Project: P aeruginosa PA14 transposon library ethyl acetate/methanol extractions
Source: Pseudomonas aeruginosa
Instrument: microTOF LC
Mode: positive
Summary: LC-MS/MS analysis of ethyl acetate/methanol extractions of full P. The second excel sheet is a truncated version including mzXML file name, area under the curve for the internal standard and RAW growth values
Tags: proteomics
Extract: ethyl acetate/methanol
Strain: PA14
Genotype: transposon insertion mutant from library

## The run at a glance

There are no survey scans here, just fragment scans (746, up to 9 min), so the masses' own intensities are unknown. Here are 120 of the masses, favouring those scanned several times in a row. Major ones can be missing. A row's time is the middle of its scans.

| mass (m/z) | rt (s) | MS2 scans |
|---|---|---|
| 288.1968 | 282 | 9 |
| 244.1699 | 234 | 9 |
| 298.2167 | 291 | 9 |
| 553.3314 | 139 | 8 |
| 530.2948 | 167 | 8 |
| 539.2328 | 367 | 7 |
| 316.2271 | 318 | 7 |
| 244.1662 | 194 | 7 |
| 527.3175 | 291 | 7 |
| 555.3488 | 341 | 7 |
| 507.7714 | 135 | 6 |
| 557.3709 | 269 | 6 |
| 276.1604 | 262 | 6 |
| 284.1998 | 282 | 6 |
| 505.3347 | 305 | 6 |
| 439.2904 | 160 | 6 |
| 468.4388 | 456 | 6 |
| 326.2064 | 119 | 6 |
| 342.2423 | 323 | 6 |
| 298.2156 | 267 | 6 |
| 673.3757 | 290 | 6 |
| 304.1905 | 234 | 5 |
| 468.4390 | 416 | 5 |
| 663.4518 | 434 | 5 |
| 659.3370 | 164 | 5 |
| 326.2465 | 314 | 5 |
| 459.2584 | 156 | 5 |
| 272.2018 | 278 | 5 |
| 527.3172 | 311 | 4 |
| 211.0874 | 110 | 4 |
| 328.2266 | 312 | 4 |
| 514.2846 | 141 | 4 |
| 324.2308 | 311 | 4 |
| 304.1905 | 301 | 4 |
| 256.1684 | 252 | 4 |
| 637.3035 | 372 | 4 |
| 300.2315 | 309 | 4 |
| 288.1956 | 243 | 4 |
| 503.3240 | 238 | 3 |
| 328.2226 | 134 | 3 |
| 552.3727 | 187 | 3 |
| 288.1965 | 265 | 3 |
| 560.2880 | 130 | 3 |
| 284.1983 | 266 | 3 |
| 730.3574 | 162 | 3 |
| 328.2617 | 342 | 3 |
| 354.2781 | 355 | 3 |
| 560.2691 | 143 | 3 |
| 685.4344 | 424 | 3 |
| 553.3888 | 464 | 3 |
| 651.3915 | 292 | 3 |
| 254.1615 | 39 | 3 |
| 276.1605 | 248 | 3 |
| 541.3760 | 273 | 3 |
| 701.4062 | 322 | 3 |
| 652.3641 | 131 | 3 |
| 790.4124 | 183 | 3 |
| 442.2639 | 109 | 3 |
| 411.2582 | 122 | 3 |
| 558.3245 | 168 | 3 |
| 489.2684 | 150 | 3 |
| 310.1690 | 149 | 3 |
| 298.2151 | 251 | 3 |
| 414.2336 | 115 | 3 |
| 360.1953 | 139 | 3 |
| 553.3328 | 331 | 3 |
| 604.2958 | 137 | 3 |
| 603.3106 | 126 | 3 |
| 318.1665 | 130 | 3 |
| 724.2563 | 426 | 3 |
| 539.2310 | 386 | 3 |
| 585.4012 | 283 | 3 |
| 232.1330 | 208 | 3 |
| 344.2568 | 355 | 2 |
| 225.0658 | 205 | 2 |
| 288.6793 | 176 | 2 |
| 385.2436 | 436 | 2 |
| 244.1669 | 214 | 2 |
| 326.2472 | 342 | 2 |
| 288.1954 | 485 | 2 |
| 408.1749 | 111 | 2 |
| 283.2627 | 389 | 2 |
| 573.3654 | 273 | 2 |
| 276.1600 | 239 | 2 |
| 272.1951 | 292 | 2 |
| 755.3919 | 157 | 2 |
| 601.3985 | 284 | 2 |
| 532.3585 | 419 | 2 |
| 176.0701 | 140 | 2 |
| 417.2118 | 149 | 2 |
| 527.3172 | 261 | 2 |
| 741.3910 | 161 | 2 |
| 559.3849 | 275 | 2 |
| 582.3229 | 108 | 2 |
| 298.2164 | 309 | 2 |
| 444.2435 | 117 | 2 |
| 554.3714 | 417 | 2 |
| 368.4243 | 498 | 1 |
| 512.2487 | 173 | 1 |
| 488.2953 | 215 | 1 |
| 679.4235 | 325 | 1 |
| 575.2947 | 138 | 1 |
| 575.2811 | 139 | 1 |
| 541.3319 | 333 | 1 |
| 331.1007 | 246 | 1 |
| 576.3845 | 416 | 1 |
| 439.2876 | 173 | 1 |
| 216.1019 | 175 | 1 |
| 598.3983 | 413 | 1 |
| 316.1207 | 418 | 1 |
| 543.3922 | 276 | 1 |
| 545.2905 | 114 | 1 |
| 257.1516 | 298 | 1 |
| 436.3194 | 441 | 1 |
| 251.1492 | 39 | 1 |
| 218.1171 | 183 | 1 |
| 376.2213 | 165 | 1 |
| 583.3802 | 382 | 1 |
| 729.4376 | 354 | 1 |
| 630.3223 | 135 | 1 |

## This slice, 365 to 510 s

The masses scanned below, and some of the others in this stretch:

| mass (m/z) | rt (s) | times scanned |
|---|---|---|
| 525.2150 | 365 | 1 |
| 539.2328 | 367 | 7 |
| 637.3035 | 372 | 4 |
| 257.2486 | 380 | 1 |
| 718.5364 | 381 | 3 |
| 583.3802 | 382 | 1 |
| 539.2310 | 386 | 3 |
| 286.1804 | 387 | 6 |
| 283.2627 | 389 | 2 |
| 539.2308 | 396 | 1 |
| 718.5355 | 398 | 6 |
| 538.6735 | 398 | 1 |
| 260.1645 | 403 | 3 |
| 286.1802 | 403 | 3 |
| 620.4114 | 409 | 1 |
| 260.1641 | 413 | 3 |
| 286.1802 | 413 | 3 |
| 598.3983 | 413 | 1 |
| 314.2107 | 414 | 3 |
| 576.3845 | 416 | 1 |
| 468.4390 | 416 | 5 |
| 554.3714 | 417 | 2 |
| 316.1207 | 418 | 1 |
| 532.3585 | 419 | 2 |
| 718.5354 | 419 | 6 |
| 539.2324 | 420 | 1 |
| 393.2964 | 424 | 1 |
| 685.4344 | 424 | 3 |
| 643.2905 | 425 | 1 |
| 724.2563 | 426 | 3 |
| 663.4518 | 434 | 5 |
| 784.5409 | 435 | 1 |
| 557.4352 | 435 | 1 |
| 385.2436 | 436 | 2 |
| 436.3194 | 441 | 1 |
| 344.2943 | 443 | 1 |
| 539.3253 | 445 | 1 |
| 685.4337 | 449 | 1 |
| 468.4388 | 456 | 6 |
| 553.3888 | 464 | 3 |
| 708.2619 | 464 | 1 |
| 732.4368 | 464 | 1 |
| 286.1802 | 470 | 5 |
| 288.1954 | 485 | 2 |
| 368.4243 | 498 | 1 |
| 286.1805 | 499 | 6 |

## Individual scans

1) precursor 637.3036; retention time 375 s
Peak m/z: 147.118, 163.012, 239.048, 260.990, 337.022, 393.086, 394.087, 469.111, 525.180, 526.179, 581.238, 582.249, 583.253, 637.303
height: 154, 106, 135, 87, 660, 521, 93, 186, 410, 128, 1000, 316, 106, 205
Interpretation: Ion formula probably C33H51O8P2+.
Possible structures for C33H50O8P2 [M+H]+ (probability):
  0.47 CC(C)(C)c1ccc(OP2(=O)OCC3(CO2)COP(=O)(Oc2ccc(C(C)(C)C)cc2C(C)(C)C)OC3)c(C(C)(C)C)c1
  0.53 not listed
Annotated peaks:
  m/z 147.118 C11H15+
  m/z 260.990 C5H11O8P2+
  m/z 393.086 C15H23O8P2+
  m/z 525.180 C25H35O8P2+ loss of C8H16
  m/z 581.238 C29H43O8P2+ loss of C4H8
  m/z 637.303 C33H51O8P2+ (precursor)

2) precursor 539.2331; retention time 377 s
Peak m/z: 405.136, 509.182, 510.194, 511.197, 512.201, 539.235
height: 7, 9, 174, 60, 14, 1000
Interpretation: [M+H]+ of C36H30N2O3; a weak lead is CCN(c1ccc(C)cc1)c1ccc2c(c1)Oc1cc(C)c(Nc3ccccc3)cc1C21OC(=O)c2ccccc21 or something close to it.
Possible structures for C36H30N2O3 [M+H]+ (probability):
  0.29 CCN(c1ccc(C)cc1)c1ccc2c(c1)Oc1cc(C)c(Nc3ccccc3)cc1C21OC(=O)c2ccccc21
  0.06 CCN(c1ccc(C)cc1)c1ccc2c(c1)Oc1ccc(Nc3ccc(C)cc3)cc1C21OC(=O)c2ccccc21
  0.65 not listed
Annotated peaks:
  m/z 405.136 C30H17N2+ loss of C6H14O3
  m/z 509.182 C34H25N2O3+ loss of C2H6
  m/z 539.235 C36H31N2O3+ (precursor)

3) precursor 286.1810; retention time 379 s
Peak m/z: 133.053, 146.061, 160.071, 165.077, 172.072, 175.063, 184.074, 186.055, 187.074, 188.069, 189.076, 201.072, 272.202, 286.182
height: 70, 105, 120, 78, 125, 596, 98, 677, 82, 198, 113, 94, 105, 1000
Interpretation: Ion formula probably C18H24NO2+.
Possible structures for C18H23NO2 [M+H]+ (probability):
  0.20 1-hydroxy-2-(non-1-en-1-yl)quinolin-4-one, CCCCCCCC=Cc1cc(=O)c2ccccc2n1O
  0.80 not listed
Annotated peaks:
  m/z 146.061 C9H8NO+ loss of C9H16O
  m/z 186.055 C11H8NO2+ loss of C7H16
  m/z 187.074 C12H11O2+ loss of C6H13N
  m/z 188.069 C11H10NO2+ loss of C7H14
  m/z 286.182 C18H24NO2+ (precursor)

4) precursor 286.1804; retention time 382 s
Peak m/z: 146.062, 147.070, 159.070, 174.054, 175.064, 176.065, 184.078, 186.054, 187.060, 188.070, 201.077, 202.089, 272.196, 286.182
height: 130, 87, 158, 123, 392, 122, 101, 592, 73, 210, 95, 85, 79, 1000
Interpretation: Likely formula C18H23NO2 ([M+H]+, ion C18H24NO2+).
Possible structures for C18H23NO2 [M+H]+ (probability):
  0.31 1-hydroxy-2-(non-1-en-1-yl)quinolin-4-one, CCCCCCCC=Cc1cc(=O)c2ccccc2n1O
  0.08 1-hydroxy-2-[(E)-non-2-enyl]quinolin-4-one, CCCCCCC=CCc1cc(=O)c2ccccc2n1O
  0.04 3-(3-cyclohexylpropyl)-4-hydroxy-1H-quinolin-2-one, O=c1[nH]c2ccccc2c(O)c1CCCC1CCCCC1
  0.57 not listed
Annotated peaks:
  m/z 146.062 C9H8NO+ loss of C9H16O
  m/z 174.054 C10H8NO2+ loss of C8H16
  m/z 186.054 C11H8NO2+ loss of C7H16
  m/z 188.070 C11H10NO2+ loss of C7H14
  m/z 202.089 C12H12NO2+ loss of C6H12
  m/z 286.182 C18H24NO2+ (precursor)

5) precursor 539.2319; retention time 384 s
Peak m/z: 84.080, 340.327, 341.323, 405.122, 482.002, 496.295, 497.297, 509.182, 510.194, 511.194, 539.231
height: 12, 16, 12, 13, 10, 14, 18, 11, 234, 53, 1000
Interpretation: Ion formula probably C36H31N2O3+.
Possible structures for C36H30N2O3 [M+H]+ (probability):
  0.31 CCN(c1ccc(C)cc1)c1ccc2c(c1)Oc1cc(C)c(Nc3ccccc3)cc1C21OC(=O)c2ccccc21
  0.04 CCN(c1ccc(C)cc1)c1ccc2c(c1)Oc1ccc(N(C)c3ccccc3)cc1C21OC(=O)c2ccccc21
  0.65 not listed
Annotated peaks:
  m/z 84.080 C5H10N+
  m/z 405.122 C26H17N2O3+ loss of C10H14
  m/z 509.182 C34H25N2O3+ loss of C2H6
  m/z 539.231 C36H31N2O3+ (precursor)

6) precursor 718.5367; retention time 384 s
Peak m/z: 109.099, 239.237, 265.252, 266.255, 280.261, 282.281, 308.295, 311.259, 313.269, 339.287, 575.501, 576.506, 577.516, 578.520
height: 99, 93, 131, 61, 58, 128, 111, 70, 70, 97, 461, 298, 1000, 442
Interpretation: Likely formula C39H76NO8P ([M+H]+, ion C39H77NO8P+). This scan alone may not settle the call.
Annotated peaks:
  m/z 239.237 C16H31O+
  m/z 265.252 C18H33O+
  m/z 280.261 C18H34NO+
  m/z 282.281 C18H36NO+
  m/z 308.295 C20H38NO+
  m/z 311.259 C19H35O3+
  m/z 339.287 C21H39O3+
  m/z 576.506 C33H71NO4P+ loss of C6H6O4
  m/z 577.516 C37H69O4+ loss of C2H8NO4P

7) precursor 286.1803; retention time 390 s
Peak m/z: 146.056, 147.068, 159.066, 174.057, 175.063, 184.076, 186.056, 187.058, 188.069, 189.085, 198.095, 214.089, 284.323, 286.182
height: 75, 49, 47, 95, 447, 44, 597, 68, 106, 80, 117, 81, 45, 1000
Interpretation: Ion formula probably C18H24NO2+.
Possible structures for C18H23NO2 [M+H]+ (probability):
  0.11 1-hydroxy-2-[(E)-non-2-enyl]quinolin-4-one, CCCCCCC=CCc1cc(=O)c2ccccc2n1O
  0.07 1-hydroxy-2-(non-1-en-1-yl)quinolin-4-one, CCCCCCCC=Cc1cc(=O)c2ccccc2n1O
  0.05 3-(3-cyclohexylpropyl)-4-hydroxy-1H-quinolin-2-one, O=c1[nH]c2ccccc2c(O)c1CCCC1CCCCC1
  0.77 not listed
Annotated peaks:
  m/z 184.076 C12H10NO+ loss of C6H14O
  m/z 186.056 C11H8NO2+ loss of C7H16
  m/z 188.069 C11H10NO2+ loss of C7H14
  m/z 286.182 C18H24NO2+ (precursor)

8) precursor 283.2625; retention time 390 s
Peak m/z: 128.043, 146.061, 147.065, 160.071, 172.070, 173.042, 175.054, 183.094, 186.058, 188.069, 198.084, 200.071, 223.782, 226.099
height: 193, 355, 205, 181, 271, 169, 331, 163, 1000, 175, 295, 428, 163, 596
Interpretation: Ion formula probably C18H35O2+. This scan alone may not settle the call. Much of the strong signal is not assigned to this ion.

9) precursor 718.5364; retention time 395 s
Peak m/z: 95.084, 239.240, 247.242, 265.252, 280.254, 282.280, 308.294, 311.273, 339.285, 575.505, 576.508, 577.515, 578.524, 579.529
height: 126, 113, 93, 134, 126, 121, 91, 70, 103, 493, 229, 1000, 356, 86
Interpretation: A weak lead: PE 34:1, C39H76NO8P, [M+H]+. This scan alone may not settle the call.
Annotated peaks:
  m/z 239.240 C16H31O+
  m/z 247.242 C18H31+
  m/z 265.252 C18H33O+
  m/z 282.280 C18H36NO+
  m/z 308.294 C20H38NO+
  m/z 311.273 C23H35+
  m/z 339.285 C21H39O3+
  m/z 575.505 C37H67O4+
  m/z 577.515 C37H69O4+ loss of C2H8NO4P
  m/z 578.524 C33H73NO4P+ loss of C6H4O4

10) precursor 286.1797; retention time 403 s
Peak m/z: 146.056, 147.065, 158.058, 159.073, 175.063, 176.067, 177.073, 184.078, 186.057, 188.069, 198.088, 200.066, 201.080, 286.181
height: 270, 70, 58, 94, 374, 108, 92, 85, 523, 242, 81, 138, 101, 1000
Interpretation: Ion formula probably C18H24NO2+. This scan alone may not settle the call.
Possible structures for C18H23NO2 [M+H]+ (probability):
  0.19 1-hydroxy-2-(non-1-en-1-yl)quinolin-4-one, CCCCCCCC=Cc1cc(=O)c2ccccc2n1O
  0.05 1-hydroxy-2-[(E)-non-2-enyl]quinolin-4-one, CCCCCCC=CCc1cc(=O)c2ccccc2n1O
  0.76 not listed
Annotated peaks:
  m/z 158.058 C10H8NO+ loss of C8H16O
  m/z 184.078 C12H10NO+ loss of C6H14O
  m/z 186.057 C11H8NO2+ loss of C7H16
  m/z 188.069 C11H10NO2+ loss of C7H14
  m/z 286.181 C18H24NO2+ (precursor)

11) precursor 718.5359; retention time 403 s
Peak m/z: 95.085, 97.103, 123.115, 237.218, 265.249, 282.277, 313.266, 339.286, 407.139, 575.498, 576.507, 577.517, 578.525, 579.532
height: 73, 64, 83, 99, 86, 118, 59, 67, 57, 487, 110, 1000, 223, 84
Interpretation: A weak lead: PE 34:1, C39H76NO8P, [M+H]+. This scan alone may not settle the call.
Annotated peaks:
  m/z 95.085 C7H11+
  m/z 97.103 C7H13+
  m/z 123.115 C9H15+
  m/z 282.277 C18H36NO+
  m/z 339.286 C21H39O3+
  m/z 576.507 C33H71NO4P+ loss of C6H6O4
  m/z 577.517 C37H69O4+ loss of C2H8NO4P
  m/z 578.525 C33H73NO4P+ loss of C6H4O4

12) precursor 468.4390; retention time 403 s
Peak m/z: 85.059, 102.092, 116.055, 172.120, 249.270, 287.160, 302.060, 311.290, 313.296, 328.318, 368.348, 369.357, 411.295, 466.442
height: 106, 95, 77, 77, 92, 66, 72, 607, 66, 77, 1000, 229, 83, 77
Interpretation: [M+H]+ of C29H57NO3; probably CCCCCCCCCCCCCCCCCC(=O)OCCN1C(C)(C)CC(O)CC1(C)C or a near isomer.
Annotated peaks:
  m/z 102.092 C5H12NO+
  m/z 328.318 C20H42NO2+ loss of C9H16O

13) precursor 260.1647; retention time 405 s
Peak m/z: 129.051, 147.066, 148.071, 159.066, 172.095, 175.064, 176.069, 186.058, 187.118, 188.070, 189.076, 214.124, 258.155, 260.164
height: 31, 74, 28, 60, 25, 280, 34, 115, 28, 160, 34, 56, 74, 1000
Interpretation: Likely formula C16H21NO2 ([M+H]+, ion C16H22NO2+).
Possible structures for C16H21NO2 [M+H]+ (probability):
  0.24 2-heptyl-3-hydroxy-4(1H)-Quinolone, CCCCCCCc1nc2ccccc2c(O)c1O
  0.76 not listed
Annotated peaks:
  m/z 188.070 C11H10NO2+ loss of C5H12
  m/z 214.124 C14H16NO+ loss of C2H6O
  m/z 260.164 C16H22NO2+ (precursor)

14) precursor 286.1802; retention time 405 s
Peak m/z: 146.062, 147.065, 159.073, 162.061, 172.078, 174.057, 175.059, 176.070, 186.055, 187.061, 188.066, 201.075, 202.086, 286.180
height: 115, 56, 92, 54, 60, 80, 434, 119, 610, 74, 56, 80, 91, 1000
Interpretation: Ion formula probably C18H24NO2+.
Possible structures for C18H23NO2 [M+H]+ (probability):
  0.21 1-hydroxy-2-(non-1-en-1-yl)quinolin-4-one, CCCCCCCC=Cc1cc(=O)c2ccccc2n1O
  0.07 1-hydroxy-2-[(E)-non-2-enyl]quinolin-4-one, CCCCCCC=CCc1cc(=O)c2ccccc2n1O
  0.72 not listed
Annotated peaks:
  m/z 174.057 C10H8NO2+ loss of C8H16
  m/z 176.070 C10H10NO2+ loss of C8H14
  m/z 186.055 C11H8NO2+ loss of C7H16
  m/z 202.086 C12H12NO2+ loss of C6H12
  m/z 286.180 C18H24NO2+ (precursor)

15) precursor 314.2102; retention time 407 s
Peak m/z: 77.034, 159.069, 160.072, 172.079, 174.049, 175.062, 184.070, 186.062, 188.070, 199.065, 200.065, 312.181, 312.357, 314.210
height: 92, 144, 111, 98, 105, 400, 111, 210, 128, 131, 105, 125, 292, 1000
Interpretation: Ion formula probably C20H28NO2+. This scan alone may not settle the call.

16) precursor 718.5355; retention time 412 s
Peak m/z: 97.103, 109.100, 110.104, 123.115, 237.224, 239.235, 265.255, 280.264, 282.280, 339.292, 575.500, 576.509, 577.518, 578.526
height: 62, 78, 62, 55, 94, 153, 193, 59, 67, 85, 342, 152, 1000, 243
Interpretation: Likely formula C39H76NO8P ([M+H]+, ion C39H77NO8P+). This scan alone may not settle the call.
Annotated peaks:
  m/z 97.103 C7H13+
  m/z 109.100 C8H13+
  m/z 123.115 C9H15+
  m/z 239.235 C16H31O+
  m/z 265.255 C18H33O+
  m/z 280.264 C18H34NO+
  m/z 282.280 C18H36NO+
  m/z 576.509 C33H71NO4P+ loss of C6H6O4
  m/z 577.518 C37H69O4+ loss of C2H8NO4P
  m/z 578.526 C33H73NO4P+ loss of C6H4O4

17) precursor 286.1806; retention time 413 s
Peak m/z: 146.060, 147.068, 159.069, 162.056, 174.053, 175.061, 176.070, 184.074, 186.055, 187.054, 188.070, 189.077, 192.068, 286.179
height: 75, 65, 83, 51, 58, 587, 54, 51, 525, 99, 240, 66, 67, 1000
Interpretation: Likely formula C18H23NO2 ([M+H]+, ion C18H24NO2+).
Possible structures for C18H23NO2 [M+H]+ (probability):
  0.41 1-hydroxy-2-(non-1-en-1-yl)quinolin-4-one, CCCCCCCC=Cc1cc(=O)c2ccccc2n1O
  0.05 CCCCCCCC=Cc1[nH]c2ccccc2c(=O)c1O (in silico)
  0.54 not listed
Annotated peaks:
  m/z 146.060 C9H8NO+ loss of C9H16O
  m/z 162.056 C9H8NO2+ loss of C9H16
  m/z 174.053 C10H8NO2+ loss of C8H16
  m/z 176.070 C10H10NO2+ loss of C8H14
  m/z 186.055 C11H8NO2+ loss of C7H16
  m/z 188.070 C11H10NO2+ loss of C7H14
  m/z 286.179 C18H24NO2+ (precursor)

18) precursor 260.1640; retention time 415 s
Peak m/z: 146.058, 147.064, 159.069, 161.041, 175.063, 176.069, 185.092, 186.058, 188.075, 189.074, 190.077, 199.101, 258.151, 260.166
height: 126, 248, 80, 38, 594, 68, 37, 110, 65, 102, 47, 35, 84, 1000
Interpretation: Likely formula C16H21NO2 ([M+H]+, ion C16H22NO2+).
Possible structures for C16H21NO2 [M+H]+ (probability):
  0.38 2-heptyl-3-hydroxy-4(1H)-Quinolone, CCCCCCCc1nc2ccccc2c(O)c1O
  0.62 not listed
Annotated peaks:
  m/z 146.058 C9H8NO+ loss of C7H14O
  m/z 260.166 C16H22NO2+ (precursor)

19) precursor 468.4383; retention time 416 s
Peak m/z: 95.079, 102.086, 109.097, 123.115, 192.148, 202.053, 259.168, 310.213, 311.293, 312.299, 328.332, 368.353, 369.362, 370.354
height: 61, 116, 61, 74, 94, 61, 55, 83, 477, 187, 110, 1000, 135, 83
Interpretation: [M+H]+ of C29H57NO3; a weak lead is CCCCCCCCCCCCCCCCCC(=O)OCCN1C(C)(C)CC(O)CC1(C)C or something close to it. Class: Fatty Acyls.
Annotated peaks:
  m/z 123.115 C9H15+
  m/z 311.293 C20H39O2+ loss of C9H19NO
  m/z 368.353 C23H46NO2+ loss of C6H12O

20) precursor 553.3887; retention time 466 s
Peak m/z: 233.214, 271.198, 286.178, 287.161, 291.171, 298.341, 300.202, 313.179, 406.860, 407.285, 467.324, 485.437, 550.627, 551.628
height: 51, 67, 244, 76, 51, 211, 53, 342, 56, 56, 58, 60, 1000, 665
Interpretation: Ion formula probably C30H58NaO5S+. Much of the strong signal is not assigned to this ion.

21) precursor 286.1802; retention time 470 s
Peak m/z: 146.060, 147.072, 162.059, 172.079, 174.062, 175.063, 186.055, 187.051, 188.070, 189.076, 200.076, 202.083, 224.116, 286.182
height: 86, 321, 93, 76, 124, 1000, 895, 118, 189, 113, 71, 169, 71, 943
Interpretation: Likely calcium adduct ion: CaC15H29NNa+.

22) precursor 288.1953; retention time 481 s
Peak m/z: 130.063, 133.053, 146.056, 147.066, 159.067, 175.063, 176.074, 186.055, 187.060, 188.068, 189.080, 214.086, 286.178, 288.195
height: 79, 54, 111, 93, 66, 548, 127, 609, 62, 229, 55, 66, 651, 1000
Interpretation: Composition C18H26NO2+; not identified further.

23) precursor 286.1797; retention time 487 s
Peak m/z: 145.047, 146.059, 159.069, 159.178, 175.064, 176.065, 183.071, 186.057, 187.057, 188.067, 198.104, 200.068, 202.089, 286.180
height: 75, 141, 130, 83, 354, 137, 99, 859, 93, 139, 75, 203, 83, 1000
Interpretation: Likely formula C18H23NO2 ([M+H]+, ion C18H24NO2+). Class: Quinolines and derivatives.
Possible structures for C18H23NO2 [M+H]+ (probability):
  0.31 1-hydroxy-2-(non-1-en-1-yl)quinolin-4-one, CCCCCCCC=Cc1cc(=O)c2ccccc2n1O
  0.12 CCCCCCCC=Cc1[nH]c2ccccc2c(=O)c1O (in silico)
  0.57 not listed
Annotated peaks:
  m/z 146.059 C9H8NO+ loss of C9H16O
  m/z 186.057 C11H8NO2+ loss of C7H16
  m/z 200.068 C12H10NO2+ loss of C6H14

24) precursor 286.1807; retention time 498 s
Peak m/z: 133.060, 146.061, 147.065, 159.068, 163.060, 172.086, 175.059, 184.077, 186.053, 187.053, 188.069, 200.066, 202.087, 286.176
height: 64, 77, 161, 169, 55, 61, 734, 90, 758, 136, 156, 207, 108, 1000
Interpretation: Likely calcium adduct ion: CaC15H29NNa+.

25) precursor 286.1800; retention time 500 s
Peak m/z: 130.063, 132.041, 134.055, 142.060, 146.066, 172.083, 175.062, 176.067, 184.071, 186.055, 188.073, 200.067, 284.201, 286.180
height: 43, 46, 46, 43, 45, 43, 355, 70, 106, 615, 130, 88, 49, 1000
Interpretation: Ion formula probably C18H24NO2+.
Possible structures for C18H23NO2 [M+H]+ (probability):
  0.38 1-hydroxy-2-(non-1-en-1-yl)quinolin-4-one, CCCCCCCC=Cc1cc(=O)c2ccccc2n1O
  0.03 2-octan-3-ylquinoline-4-carboxylic acid, CCCCCC(CC)c1cc(C(=O)O)c2ccccc2n1
  0.59 not listed
Annotated peaks:
  m/z 186.055 C11H8NO2+ loss of C7H16
  m/z 286.180 C18H24NO2+ (precursor)

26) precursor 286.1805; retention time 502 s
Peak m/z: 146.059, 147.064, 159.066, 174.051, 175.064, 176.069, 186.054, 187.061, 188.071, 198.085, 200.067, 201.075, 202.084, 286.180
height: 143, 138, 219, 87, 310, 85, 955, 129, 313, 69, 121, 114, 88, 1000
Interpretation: Likely calcium adduct ion: CaC15H29NNa+.

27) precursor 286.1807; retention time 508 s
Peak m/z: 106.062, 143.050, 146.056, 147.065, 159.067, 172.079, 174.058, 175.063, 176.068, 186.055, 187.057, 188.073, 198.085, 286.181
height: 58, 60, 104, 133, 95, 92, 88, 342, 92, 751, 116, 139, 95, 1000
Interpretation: Likely calcium adduct ion: CaC15H29NNa+.

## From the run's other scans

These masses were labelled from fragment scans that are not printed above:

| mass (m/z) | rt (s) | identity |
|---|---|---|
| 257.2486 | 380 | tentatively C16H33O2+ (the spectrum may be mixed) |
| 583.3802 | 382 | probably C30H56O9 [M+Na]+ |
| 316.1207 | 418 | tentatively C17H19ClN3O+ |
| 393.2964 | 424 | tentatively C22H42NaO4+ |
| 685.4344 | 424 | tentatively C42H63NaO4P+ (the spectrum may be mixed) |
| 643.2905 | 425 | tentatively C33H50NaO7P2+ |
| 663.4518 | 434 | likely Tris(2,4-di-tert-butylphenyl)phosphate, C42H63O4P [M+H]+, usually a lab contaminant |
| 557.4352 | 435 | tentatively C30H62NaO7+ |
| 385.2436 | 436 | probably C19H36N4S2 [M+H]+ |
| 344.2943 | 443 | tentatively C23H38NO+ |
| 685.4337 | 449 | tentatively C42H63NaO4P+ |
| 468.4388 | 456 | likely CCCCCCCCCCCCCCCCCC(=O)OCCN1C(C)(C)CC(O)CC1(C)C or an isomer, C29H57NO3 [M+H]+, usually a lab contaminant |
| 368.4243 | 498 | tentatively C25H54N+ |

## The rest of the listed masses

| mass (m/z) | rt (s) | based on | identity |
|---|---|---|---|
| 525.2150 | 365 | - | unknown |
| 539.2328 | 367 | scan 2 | tentatively CCN(c1ccc(C)cc1)c1ccc2c(c1)Oc1cc(C)c(Nc3ccccc3)cc1C21OC(=O)c2ccccc21 or an isomer, C36H30N2O3 [M+H]+, usually a lab contaminant |
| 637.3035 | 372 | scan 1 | tentatively C33H51O8P2+ |
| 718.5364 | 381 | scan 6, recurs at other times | probably C39H76NO8P [M+H]+ (perhaps background, or a peak's tail) |
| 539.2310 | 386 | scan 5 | tentatively C36H31N2O3+ |
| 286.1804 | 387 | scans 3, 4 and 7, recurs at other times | probably C18H23NO2 [M+H]+ (perhaps background, or a peak's tail) |
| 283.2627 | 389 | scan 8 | tentatively C18H35O2+ (the spectrum may be mixed) |
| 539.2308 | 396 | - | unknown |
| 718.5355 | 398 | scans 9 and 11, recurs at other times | tentatively PE 34:1, C39H76NO8P [M+H]+ (perhaps background, or a peak's tail) |
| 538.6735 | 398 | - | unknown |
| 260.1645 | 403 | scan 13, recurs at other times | probably C16H21NO2 [M+H]+ (perhaps background, or a peak's tail) |
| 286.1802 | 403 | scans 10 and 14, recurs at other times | tentatively C18H24NO2+ (perhaps background, or a peak's tail) |
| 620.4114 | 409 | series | likely an ethoxylated polymer, in a series 44.026 Da apart in neutral mass |
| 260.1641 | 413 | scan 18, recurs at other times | probably C16H21NO2 [M+H]+ (perhaps background, or a peak's tail) |
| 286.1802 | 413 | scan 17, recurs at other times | probably C18H23NO2 [M+H]+ (perhaps background, or a peak's tail) |
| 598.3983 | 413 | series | likely an ethoxylated polymer, in a series 44.026 Da apart in neutral mass |
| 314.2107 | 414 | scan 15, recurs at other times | tentatively C20H28NO2+ (perhaps background, or a peak's tail) |
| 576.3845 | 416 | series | likely an ethoxylated polymer, in a series 44.026 Da apart in neutral mass |
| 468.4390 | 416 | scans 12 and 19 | likely CCCCCCCCCCCCCCCCCC(=O)OCCN1C(C)(C)CC(O)CC1(C)C or an isomer, C29H57NO3 [M+H]+, usually a lab contaminant |
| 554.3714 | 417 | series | likely an ethoxylated polymer, in a series 44.026 Da apart in neutral mass |
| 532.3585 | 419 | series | likely an ethoxylated polymer, in a series 44.026 Da apart in neutral mass |
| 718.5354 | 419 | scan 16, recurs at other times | probably C39H76NO8P [M+H]+ (perhaps background, or a peak's tail) |
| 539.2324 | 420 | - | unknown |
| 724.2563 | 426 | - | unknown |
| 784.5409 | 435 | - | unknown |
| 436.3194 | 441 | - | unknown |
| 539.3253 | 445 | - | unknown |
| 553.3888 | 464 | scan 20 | tentatively C30H58NaO5S+ (the spectrum may be mixed) |
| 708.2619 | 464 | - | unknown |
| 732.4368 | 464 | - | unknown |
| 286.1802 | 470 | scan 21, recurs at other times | probably a calcium adduct ion (perhaps background, or a peak's tail) |
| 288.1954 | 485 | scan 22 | probably C18H26NO2+ |
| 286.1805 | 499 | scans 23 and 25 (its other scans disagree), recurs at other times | probably C18H23NO2 [M+H]+ (perhaps background, or a peak's tail) |